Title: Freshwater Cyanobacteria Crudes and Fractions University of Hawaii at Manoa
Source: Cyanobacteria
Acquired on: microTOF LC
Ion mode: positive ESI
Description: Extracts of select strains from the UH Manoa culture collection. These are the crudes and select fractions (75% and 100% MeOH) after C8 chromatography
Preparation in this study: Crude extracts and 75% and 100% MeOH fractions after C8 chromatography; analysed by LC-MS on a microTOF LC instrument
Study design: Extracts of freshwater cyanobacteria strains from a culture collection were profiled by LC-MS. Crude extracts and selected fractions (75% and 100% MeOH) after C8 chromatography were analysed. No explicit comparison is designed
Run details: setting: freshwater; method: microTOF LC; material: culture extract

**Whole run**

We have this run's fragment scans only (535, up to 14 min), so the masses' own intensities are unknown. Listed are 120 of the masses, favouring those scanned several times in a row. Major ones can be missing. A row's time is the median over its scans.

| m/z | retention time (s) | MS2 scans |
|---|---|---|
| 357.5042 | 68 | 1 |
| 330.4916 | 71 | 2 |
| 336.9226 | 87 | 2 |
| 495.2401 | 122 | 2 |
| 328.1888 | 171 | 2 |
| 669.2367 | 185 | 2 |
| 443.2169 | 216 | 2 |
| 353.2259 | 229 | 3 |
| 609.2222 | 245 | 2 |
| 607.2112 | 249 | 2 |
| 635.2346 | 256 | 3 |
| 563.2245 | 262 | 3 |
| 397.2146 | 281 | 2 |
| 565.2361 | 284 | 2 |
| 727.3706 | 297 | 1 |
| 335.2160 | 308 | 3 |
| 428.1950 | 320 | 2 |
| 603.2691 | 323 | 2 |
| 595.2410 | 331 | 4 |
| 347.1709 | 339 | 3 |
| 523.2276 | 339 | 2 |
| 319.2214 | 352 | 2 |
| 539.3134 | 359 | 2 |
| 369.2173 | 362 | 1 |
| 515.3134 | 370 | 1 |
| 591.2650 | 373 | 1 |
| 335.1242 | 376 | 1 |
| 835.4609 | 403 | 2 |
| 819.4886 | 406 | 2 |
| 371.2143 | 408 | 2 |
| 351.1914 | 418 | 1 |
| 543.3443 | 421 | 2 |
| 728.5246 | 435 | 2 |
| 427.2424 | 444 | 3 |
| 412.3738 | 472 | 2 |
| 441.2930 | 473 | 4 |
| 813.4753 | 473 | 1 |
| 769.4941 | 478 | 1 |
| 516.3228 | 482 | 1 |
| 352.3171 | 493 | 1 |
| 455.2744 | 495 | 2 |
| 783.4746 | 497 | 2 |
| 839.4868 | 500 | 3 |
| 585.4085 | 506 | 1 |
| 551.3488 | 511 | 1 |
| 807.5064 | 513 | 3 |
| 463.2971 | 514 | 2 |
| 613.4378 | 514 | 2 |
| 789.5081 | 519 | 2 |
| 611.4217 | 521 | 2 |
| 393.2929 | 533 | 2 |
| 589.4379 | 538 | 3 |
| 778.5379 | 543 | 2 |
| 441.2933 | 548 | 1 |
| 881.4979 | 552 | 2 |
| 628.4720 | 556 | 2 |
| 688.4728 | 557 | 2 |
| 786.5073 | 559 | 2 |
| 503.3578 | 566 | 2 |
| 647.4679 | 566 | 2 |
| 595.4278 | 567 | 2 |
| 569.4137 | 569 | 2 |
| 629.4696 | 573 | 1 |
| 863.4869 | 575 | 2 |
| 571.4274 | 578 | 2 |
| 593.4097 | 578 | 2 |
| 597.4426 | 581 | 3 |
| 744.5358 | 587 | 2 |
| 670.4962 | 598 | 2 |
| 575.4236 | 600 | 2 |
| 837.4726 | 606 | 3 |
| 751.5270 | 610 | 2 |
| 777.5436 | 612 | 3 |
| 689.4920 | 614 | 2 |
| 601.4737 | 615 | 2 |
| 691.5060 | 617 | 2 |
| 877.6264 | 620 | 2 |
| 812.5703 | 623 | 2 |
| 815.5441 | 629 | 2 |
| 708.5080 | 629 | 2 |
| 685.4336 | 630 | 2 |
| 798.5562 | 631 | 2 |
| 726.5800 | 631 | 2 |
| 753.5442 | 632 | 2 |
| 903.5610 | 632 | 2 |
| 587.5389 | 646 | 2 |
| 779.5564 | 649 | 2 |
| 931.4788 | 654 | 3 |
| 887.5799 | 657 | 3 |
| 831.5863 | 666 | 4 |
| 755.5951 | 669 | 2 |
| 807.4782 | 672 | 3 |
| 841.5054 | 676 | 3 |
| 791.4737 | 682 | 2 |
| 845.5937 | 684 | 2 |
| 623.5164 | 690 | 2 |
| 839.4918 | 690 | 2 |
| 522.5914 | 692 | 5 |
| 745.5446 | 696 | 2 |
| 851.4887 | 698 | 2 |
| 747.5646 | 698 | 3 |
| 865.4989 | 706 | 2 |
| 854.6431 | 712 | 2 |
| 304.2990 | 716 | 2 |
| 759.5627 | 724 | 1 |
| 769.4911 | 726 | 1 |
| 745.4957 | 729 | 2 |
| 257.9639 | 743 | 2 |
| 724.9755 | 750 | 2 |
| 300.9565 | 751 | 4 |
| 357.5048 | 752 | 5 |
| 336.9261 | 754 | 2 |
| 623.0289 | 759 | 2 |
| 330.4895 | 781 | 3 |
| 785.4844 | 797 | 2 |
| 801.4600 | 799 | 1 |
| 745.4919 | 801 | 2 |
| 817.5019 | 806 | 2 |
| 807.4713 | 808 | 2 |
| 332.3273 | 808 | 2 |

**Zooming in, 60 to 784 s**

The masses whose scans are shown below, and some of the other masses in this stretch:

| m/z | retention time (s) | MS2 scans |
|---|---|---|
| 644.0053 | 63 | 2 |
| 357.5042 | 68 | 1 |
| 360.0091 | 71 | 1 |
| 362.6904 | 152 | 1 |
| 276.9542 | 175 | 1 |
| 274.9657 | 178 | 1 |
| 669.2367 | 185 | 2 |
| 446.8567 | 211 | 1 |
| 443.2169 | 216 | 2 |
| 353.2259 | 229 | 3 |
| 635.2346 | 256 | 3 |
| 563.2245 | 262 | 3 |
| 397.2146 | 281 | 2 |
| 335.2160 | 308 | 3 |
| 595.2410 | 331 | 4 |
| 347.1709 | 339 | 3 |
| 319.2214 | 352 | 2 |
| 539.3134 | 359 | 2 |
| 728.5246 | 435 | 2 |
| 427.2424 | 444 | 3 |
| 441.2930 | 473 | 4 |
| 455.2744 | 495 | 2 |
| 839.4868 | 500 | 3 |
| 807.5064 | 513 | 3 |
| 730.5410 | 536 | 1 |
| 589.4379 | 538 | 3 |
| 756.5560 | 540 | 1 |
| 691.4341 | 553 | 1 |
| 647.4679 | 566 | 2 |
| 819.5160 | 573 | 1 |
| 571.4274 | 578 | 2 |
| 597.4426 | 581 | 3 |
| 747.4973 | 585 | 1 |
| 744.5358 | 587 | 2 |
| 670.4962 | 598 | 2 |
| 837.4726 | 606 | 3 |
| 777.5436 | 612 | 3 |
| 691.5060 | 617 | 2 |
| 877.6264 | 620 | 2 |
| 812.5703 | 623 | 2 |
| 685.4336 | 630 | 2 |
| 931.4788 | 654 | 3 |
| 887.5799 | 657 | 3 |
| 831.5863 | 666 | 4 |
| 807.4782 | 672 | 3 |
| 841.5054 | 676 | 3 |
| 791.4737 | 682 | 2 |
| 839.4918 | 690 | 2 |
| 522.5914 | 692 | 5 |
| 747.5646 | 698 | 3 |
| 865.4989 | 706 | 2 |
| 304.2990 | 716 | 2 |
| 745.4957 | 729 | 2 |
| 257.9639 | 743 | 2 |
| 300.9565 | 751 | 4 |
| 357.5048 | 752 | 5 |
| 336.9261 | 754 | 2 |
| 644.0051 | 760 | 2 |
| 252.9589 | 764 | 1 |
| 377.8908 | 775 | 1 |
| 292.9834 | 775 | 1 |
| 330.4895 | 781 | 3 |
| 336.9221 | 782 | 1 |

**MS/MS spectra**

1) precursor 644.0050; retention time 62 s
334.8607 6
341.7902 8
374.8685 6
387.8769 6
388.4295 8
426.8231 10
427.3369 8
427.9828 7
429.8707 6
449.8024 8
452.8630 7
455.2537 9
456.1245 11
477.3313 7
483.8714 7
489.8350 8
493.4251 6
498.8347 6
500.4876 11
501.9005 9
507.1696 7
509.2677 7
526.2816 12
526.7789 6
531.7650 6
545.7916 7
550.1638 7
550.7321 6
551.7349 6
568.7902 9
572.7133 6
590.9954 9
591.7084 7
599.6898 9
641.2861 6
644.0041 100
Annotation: Likely inorganic or metal-containing ion. (p = 0.65)

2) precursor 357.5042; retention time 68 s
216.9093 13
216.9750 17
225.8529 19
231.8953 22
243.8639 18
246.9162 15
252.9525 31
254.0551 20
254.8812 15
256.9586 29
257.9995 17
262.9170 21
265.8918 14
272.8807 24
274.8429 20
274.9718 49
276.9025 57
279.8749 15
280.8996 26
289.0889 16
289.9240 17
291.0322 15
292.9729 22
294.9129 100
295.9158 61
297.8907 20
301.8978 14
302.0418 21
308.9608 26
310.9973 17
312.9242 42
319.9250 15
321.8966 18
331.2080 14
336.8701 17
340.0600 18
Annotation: Likely inorganic or metal-containing ion. (p = 0.65)

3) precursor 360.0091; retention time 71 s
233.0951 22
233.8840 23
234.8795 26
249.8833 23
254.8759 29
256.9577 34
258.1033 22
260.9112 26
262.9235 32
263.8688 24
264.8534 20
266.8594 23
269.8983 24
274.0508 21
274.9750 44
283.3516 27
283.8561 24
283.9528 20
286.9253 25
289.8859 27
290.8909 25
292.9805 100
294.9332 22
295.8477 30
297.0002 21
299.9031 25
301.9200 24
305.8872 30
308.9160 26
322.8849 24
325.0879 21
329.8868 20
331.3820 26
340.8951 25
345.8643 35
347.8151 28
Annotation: Likely inorganic or metal-containing ion. (p = 0.65)

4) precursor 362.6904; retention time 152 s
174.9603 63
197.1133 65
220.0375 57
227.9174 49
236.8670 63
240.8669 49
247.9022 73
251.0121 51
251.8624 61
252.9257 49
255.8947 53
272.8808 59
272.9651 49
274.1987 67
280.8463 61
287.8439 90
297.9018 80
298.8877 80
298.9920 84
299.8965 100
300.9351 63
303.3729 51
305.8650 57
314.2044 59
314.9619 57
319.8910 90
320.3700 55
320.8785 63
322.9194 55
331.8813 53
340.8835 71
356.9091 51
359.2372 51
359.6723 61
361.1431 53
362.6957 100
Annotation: Likely inorganic or metal-containing ion. (p = 0.65)

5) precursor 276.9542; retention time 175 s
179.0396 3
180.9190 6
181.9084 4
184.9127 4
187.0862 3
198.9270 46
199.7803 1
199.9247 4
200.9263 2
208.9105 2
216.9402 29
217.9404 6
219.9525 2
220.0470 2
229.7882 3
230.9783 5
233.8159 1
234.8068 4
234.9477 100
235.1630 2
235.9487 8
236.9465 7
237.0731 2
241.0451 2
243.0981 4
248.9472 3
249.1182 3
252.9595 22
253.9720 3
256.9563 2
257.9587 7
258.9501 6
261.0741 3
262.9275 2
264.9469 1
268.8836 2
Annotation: Likely inorganic or metal-containing ion. (p = 0.80)

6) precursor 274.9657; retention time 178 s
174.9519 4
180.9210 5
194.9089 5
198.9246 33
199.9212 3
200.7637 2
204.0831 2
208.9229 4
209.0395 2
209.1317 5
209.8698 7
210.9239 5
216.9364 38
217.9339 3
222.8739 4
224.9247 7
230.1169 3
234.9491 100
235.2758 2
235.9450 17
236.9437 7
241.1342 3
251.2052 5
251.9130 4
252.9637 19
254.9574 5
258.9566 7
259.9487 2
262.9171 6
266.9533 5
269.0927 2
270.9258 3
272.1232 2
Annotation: Likely inorganic or metal-containing ion. (p = 0.65)

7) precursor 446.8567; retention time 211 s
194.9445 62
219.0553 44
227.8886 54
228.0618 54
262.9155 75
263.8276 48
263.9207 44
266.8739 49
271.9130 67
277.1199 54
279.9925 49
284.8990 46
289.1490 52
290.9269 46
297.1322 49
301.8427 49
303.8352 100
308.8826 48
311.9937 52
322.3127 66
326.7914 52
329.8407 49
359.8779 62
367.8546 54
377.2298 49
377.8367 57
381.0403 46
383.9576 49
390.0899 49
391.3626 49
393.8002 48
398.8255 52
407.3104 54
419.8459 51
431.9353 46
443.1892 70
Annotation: Likely inorganic or metal-containing ion. (p = 0.65)

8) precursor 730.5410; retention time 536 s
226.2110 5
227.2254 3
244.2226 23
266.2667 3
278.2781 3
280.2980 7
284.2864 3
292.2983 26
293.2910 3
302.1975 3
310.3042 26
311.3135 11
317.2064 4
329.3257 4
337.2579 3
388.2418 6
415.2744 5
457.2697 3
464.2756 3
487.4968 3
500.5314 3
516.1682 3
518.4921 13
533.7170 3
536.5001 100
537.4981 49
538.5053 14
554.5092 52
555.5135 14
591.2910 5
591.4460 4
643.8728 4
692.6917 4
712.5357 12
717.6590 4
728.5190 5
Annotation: Composition C40H76NO10+; not identified further.

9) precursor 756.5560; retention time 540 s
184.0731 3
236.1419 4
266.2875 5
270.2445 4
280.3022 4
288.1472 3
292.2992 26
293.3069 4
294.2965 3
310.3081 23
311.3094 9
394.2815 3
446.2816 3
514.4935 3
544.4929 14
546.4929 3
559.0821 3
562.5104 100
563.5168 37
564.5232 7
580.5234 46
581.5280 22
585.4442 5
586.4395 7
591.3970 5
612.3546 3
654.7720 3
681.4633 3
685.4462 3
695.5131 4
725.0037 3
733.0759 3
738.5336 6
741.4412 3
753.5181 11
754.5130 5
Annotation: Tentative composition C42H78NO10+. (p = 0.58).
Structure candidates for C42H77NO10 [M+H]+, most likely first: CCCCC=CCCCCCCCCC(O)C(=O)NC(COC1OC(C(=O)O)C(O)C(O)C1O)C(O)CCCCCCCCCC=CCCCCCC 0.38; none of these 0.62
Peak formulas, by exact mass: 292.2992 C20H38N+; 544.4929 C32H66NO5+; 562.5104 C40H66O+•

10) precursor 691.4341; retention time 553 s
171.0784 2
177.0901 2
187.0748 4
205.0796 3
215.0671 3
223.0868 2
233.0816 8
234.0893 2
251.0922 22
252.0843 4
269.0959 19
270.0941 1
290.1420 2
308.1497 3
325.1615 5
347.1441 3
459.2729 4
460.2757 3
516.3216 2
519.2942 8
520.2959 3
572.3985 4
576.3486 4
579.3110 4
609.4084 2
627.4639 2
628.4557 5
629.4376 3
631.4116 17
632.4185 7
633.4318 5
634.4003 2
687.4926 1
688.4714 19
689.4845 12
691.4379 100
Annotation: C37H64NaO10+; most likely C37H64O10 as [M+Na]+. No structure assigned.

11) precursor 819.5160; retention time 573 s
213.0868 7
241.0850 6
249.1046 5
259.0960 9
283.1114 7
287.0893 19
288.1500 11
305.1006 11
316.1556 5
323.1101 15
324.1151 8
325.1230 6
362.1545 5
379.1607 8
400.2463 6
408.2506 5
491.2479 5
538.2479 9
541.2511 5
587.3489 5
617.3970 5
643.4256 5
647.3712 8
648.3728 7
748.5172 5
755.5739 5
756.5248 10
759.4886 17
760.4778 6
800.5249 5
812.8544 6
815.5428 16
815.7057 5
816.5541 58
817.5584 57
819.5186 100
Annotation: Tentative composition C44H77NaO10P+.

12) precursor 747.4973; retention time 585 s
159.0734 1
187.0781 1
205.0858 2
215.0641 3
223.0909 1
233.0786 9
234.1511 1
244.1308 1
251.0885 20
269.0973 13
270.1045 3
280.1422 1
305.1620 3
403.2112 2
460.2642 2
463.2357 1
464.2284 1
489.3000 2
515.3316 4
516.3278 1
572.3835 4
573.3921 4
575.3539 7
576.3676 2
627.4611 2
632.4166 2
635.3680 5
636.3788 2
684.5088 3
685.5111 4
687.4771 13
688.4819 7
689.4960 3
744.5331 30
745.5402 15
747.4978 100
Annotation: Tentative composition C41H72NaO10+.

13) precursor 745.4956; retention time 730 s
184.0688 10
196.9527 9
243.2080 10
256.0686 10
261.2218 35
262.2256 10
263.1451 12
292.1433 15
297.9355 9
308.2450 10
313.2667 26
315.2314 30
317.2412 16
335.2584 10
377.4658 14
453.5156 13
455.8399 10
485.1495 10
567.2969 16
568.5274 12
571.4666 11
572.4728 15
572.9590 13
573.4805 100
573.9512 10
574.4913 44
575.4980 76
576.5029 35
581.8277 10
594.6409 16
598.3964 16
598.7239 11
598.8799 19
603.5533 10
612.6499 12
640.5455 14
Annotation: Tentative composition C40H74O10P+.

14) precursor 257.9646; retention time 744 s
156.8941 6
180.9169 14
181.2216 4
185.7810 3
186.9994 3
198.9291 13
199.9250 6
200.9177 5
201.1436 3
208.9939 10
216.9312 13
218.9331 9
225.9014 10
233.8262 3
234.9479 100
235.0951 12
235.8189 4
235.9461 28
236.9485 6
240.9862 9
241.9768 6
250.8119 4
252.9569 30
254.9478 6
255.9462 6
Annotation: Likely inorganic or metal-containing ion. (p = 0.65)

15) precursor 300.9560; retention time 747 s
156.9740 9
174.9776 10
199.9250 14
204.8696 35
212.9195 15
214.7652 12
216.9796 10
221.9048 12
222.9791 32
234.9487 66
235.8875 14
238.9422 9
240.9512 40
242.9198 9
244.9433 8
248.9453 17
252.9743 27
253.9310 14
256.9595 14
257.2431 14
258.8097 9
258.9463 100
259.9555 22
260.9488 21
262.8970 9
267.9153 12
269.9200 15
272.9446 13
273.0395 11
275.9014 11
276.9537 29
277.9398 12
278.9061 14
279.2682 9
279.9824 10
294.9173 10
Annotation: Likely inorganic or metal-containing ion. (p = 0.65)

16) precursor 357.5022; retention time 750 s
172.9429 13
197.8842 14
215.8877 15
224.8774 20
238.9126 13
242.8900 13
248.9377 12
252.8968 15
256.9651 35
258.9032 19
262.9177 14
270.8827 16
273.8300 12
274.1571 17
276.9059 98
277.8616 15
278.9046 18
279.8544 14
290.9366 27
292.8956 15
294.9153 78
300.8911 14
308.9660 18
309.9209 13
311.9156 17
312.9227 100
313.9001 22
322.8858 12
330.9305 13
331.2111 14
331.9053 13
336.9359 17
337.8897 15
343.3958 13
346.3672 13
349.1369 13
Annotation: Likely inorganic or metal-containing ion. (p = 0.65)

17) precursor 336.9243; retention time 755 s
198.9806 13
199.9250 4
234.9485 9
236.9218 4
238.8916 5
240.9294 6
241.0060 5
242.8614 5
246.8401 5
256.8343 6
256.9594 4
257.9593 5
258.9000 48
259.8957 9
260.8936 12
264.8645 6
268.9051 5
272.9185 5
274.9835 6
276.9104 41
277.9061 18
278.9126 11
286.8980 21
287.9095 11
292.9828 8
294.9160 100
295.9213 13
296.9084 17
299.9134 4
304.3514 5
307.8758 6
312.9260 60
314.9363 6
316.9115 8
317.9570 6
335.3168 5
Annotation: Likely inorganic or metal-containing ion. (p = 0.65)

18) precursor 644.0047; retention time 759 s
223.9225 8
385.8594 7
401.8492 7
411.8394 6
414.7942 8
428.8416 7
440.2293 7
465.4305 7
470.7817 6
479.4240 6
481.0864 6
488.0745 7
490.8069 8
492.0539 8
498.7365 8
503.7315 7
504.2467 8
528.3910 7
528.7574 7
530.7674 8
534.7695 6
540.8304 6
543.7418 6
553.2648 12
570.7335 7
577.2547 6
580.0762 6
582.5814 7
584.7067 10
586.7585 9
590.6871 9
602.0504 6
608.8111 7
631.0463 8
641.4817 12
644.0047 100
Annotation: Likely inorganic or metal-containing ion. (p = 0.65)

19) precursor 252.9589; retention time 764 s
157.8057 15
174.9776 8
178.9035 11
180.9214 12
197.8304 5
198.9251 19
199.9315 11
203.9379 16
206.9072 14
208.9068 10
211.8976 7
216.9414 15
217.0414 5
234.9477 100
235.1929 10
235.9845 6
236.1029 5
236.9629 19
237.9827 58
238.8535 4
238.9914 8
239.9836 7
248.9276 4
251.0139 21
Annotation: Likely inorganic or metal-containing ion. (p = 0.65)

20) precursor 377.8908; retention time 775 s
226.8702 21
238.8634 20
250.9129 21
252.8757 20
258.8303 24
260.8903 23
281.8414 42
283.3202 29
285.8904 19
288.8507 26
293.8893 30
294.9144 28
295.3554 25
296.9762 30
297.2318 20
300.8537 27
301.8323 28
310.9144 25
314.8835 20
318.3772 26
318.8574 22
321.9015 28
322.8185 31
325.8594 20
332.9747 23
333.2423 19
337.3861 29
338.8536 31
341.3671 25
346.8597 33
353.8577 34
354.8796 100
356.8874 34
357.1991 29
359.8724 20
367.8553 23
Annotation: Likely inorganic or metal-containing ion. (p = 0.65)

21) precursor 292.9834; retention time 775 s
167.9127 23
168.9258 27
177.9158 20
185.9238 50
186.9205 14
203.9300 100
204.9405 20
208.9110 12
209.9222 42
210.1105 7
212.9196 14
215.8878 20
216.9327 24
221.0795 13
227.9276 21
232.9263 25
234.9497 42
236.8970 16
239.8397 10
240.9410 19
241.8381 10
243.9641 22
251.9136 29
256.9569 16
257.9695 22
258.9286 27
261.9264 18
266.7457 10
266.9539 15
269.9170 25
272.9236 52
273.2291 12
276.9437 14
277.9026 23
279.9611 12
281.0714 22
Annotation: Likely inorganic or metal-containing ion. (p = 0.65)

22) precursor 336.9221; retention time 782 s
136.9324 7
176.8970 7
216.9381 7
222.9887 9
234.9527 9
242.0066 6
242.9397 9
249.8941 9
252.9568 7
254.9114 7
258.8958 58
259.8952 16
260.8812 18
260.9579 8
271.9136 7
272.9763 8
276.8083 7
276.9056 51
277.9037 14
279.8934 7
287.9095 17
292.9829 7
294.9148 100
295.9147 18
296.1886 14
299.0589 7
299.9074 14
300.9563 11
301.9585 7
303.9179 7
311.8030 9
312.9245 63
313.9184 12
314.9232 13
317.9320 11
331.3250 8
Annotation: Likely inorganic or metal-containing ion. (p = 0.65)

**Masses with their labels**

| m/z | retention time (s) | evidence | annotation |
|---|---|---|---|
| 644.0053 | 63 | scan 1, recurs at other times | probably an inorganic or metal-containing ion (perhaps background, or a peak's tail) |
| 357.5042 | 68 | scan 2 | probably an inorganic or metal-containing ion |
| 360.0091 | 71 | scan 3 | probably an inorganic or metal-containing ion |
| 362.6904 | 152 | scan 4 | probably an inorganic or metal-containing ion |
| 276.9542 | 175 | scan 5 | probably an inorganic or metal-containing ion |
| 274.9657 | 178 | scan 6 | probably an inorganic or metal-containing ion |
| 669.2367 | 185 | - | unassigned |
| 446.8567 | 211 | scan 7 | probably an inorganic or metal-containing ion |
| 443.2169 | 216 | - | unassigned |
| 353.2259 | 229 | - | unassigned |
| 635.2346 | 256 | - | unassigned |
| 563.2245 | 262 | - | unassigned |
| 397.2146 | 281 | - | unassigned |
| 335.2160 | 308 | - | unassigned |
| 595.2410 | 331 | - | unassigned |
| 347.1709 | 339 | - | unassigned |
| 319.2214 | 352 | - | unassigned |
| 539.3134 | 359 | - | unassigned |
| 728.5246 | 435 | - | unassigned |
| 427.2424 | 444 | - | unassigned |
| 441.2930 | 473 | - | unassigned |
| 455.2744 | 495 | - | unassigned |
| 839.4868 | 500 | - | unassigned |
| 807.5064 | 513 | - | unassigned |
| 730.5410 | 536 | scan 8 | probably C40H76NO10+ |
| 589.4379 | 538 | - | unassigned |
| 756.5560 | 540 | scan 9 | tentatively C42H78NO10+ |
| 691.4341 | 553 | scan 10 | probably C37H64O10 [M+Na]+ |
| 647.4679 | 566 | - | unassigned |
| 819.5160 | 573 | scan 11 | tentatively C44H77NaO10P+ |
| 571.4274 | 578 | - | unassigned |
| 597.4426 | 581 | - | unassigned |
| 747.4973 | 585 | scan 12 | tentatively C41H72NaO10+ |
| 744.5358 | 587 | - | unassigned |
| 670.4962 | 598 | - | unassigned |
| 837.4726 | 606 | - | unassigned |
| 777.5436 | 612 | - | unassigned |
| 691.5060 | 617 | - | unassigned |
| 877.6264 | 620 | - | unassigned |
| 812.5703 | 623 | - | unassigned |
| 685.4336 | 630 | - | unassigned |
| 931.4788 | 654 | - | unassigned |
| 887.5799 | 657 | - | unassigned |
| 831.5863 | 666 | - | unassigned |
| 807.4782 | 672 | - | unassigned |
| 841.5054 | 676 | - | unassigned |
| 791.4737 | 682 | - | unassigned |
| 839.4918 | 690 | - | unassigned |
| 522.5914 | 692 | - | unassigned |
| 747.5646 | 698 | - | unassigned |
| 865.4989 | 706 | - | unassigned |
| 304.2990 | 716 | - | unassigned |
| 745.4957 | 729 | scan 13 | tentatively C40H74O10P+ |
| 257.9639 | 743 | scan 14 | probably an inorganic or metal-containing ion |
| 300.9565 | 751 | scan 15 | probably an inorganic or metal-containing ion |
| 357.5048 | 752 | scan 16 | probably an inorganic or metal-containing ion |
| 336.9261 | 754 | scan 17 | probably an inorganic or metal-containing ion |
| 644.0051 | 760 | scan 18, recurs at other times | probably an inorganic or metal-containing ion (perhaps background, or a peak's tail) |
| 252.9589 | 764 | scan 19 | probably an inorganic or metal-containing ion |
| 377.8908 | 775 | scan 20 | probably an inorganic or metal-containing ion |
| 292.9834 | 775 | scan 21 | probably an inorganic or metal-containing ion |
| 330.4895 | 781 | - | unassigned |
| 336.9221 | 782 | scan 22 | probably an inorganic or metal-containing ion |